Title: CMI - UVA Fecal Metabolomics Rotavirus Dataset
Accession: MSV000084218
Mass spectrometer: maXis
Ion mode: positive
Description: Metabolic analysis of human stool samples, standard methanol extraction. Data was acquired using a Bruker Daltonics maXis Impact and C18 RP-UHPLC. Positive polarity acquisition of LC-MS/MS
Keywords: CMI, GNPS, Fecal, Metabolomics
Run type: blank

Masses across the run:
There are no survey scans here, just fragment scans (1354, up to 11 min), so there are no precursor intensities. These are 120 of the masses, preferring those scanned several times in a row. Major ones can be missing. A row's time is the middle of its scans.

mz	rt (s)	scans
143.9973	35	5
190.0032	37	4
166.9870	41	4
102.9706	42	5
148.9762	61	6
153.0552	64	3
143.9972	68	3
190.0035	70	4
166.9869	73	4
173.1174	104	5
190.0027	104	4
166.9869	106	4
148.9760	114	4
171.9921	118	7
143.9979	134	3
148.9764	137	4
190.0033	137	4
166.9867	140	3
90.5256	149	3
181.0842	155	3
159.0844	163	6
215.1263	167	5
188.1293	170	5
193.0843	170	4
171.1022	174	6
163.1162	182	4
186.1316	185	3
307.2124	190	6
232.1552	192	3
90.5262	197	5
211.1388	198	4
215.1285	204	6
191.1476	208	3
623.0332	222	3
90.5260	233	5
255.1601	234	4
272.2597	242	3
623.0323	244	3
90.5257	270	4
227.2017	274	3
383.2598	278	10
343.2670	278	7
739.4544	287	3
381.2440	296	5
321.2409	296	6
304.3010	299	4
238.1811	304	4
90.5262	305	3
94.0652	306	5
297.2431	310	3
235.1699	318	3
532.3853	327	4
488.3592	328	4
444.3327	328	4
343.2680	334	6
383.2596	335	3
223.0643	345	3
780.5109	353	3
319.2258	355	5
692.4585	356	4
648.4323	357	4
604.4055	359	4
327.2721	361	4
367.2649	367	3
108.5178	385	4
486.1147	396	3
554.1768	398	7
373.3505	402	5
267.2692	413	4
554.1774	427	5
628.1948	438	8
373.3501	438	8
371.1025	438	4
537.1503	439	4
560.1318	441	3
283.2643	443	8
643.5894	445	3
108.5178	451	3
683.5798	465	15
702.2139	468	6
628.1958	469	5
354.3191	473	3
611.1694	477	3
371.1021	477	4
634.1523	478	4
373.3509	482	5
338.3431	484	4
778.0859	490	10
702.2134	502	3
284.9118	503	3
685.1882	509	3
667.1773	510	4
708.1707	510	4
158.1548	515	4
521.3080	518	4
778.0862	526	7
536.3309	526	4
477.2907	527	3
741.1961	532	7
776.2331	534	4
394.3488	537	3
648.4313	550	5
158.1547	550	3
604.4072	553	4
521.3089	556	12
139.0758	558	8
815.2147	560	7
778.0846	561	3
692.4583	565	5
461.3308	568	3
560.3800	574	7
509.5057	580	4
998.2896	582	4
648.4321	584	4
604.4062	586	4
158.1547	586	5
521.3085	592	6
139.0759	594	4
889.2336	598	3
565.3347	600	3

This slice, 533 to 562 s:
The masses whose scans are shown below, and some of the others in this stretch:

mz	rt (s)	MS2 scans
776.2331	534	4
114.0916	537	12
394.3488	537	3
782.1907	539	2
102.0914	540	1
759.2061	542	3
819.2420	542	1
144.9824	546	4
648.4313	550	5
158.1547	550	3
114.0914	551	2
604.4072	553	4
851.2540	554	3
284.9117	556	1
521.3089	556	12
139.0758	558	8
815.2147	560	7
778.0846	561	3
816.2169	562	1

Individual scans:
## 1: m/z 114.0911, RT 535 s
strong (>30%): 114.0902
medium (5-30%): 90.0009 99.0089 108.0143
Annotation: Tentative composition C6H12NO+. A better scan would help confirm this.

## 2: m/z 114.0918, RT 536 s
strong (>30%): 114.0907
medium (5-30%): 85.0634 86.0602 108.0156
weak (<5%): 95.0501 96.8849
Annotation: Likely formula C6H11NO ([M+H]+, ion C6H12NO+).

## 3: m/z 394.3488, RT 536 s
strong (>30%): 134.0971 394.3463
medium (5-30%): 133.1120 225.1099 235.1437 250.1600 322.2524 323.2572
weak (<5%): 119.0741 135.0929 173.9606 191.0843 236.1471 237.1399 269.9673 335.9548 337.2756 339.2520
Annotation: Tentatively DODPA, CC(C)(C)CC(C)(C)c1ccc(Nc2ccc(C(C)(C)CC(C)(C)C)cc2)cc1 or a related isomer (C28H43N, [M+H]+). Estimated probability 0.57. Class: Benzene and substituted derivatives.
Annotated peaks: 119.0741 C8H9N+•; 134.0971 C9H12N+; 322.2524 C23H32N+ (loss of C5H12); 337.2756 C24H35N+•; 394.3463 precursor
Candidates for C28H43N [M+H]+, with the chance of each: DODPA, CC(C)(C)CC(C)(C)c1ccc(Nc2ccc(C(C)(C)CC(C)(C)C)cc2)cc1 0.25; none of these 0.75

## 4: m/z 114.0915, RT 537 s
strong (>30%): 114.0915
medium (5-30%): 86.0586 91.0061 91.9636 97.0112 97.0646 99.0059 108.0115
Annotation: Tentative composition C6H12NO+.

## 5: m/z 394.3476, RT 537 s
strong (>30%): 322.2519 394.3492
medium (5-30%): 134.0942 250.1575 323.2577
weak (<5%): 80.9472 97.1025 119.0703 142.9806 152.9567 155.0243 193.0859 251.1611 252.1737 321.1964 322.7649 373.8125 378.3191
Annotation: Tentatively DODPA, CC(C)(C)CC(C)(C)c1ccc(Nc2ccc(C(C)(C)CC(C)(C)C)cc2)cc1 or a related isomer (C28H43N, [M+H]+).

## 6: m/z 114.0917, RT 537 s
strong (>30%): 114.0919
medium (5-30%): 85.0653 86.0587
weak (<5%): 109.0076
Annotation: Composition C6H12NO+; not identified further. Estimated probability 0.99.
Annotated peaks: 85.0653 C5H9O+ (loss of CH3N); 114.0919 precursor

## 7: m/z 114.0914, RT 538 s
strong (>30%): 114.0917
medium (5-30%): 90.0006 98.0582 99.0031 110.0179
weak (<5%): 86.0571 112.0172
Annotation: Tentative composition C6H12NO+.

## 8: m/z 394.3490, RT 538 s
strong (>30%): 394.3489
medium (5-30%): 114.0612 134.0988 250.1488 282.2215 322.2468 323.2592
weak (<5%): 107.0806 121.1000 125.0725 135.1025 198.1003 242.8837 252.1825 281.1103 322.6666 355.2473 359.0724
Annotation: Tentative composition C28H44N+. A better scan would help confirm this.

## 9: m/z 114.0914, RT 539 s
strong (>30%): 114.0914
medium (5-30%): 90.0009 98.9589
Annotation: Tentative composition C6H12NO+. A better scan would help confirm this.

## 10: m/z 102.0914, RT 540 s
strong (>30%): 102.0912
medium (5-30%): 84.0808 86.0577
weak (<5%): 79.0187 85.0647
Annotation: Composition C5H12NO+; not identified further. Estimated probability 1.00.
Annotated peaks: 84.0808 C5H10N+ (loss of H2O); 85.0647 C5H9O+ (loss of NH3); 102.0912 precursor

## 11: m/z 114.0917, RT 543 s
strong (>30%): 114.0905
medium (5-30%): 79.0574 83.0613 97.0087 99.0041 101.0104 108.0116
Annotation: Tentative composition C6H12NO+. A better scan would help confirm this.

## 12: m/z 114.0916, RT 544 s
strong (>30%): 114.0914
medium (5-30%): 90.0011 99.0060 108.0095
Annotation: Tentative composition C6H12NO+.

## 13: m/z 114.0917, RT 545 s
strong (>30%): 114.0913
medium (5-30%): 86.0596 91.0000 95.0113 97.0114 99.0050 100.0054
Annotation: Likely formula C6H11NO ([M+H]+, ion C6H12NO+).

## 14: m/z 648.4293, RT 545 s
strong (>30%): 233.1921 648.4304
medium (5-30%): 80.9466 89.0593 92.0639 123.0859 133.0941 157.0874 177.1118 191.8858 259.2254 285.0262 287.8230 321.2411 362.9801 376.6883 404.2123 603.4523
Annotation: Small ions: 89.0593 C4H9O2+. Often a marker: 89.0593 (polyethylene glycol unit); isomers are possible. Formula: undetermined. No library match.

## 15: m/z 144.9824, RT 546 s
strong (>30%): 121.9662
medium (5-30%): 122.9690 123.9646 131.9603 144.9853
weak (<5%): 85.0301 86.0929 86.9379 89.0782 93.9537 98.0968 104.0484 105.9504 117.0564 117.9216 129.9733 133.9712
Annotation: Reads as inorganic or metal-containing ion. Estimated probability 0.80.

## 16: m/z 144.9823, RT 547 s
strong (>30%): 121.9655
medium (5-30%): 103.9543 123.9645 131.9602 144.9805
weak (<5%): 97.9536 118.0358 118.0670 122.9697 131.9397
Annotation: Reads as inorganic or metal-containing ion. Estimated probability 0.80.

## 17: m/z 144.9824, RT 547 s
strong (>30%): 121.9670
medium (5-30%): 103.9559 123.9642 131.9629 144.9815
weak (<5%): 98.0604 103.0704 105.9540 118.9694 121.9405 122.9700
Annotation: Reads as inorganic or metal-containing ion. Estimated probability 0.80.

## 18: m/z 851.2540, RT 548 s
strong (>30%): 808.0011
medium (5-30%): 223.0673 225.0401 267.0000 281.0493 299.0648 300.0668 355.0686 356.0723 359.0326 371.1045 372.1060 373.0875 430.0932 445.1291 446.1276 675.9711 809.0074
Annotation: Reads as siloxane background ion. A better scan would help confirm this. Estimated probability 0.93.

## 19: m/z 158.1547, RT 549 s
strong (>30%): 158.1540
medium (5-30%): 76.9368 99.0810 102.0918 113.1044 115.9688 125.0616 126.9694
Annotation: Likely formula C9H19NO ([M+H]+, ion C9H20NO+).

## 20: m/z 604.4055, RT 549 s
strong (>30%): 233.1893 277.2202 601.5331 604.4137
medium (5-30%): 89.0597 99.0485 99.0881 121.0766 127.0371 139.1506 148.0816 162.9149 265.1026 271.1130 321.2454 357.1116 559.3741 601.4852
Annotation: Small ions: 121.0766 C7H9N2+, 89.0597 C4H9O2+. Often a marker: 89.0597 (polyethylene glycol unit); isomers are possible. Formula: undetermined. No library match.

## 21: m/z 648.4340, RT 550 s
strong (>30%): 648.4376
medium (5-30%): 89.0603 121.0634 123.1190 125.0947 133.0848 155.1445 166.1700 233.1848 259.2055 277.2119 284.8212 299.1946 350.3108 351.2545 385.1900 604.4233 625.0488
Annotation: Tentative composition C33H62NO11+. This spectrum alone may not be enough to confirm it.

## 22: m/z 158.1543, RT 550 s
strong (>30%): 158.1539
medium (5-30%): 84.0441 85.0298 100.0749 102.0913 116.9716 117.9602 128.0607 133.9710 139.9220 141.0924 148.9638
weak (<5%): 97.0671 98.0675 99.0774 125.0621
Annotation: Tentative composition C9H20NO+. A better scan would help confirm this.

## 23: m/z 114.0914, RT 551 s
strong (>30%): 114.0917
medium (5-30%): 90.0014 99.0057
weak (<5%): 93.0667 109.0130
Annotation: Tentative composition C6H12NO+.

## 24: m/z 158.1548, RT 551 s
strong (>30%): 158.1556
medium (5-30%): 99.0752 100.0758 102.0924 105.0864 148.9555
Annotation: Likely formula C9H19NO ([M+H]+, ion C9H20NO+).

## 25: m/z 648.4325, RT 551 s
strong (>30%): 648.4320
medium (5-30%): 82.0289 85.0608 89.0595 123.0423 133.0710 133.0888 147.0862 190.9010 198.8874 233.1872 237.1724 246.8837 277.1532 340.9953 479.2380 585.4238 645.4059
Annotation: Tentative composition C33H62NO11+. This spectrum alone may not be enough to confirm it.

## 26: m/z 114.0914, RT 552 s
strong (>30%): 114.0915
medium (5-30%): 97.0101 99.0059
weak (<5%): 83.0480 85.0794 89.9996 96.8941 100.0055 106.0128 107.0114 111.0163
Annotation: Tentative composition C6H12NO+. A better scan would help confirm this.

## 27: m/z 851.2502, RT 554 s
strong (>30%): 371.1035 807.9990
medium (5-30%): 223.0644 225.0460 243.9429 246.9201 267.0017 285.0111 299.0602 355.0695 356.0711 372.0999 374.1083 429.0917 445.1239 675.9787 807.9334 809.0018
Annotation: Reads as siloxane background ion. Estimated probability 0.95.

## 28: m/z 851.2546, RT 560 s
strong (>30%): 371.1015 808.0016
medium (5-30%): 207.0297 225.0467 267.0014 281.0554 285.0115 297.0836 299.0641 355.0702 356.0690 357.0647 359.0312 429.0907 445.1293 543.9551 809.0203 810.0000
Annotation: Reads as siloxane background ion. A better scan would help confirm this. Estimated probability 0.93.

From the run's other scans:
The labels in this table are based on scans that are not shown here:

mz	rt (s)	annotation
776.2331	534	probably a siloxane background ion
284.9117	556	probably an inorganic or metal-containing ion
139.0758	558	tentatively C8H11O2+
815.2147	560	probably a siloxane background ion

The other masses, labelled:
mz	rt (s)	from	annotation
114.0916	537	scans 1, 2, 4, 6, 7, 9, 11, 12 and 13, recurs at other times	probably C6H11NO [M+H]+ (perhaps background, or a peak's tail)
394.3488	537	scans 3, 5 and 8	tentatively DODPA or an isomer, C28H43N [M+H]+, usually a lab contaminant
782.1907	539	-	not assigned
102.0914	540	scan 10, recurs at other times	C5H12NO+ (perhaps background, or a peak's tail)
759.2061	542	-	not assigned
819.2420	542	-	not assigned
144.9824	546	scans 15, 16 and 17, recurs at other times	probably an inorganic or metal-containing ion (perhaps background, or a peak's tail)
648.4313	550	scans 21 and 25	tentatively C33H62NO11+, in a PEG-type series, so probably a contaminant
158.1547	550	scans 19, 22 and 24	probably C9H19NO [M+H]+
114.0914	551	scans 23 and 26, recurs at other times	tentatively C6H12NO+ (perhaps background, or a peak's tail)
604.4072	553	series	likely a PEG-type polymer or detergent, in a series 44.026 Da apart in neutral mass
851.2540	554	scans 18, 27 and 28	probably a siloxane background ion
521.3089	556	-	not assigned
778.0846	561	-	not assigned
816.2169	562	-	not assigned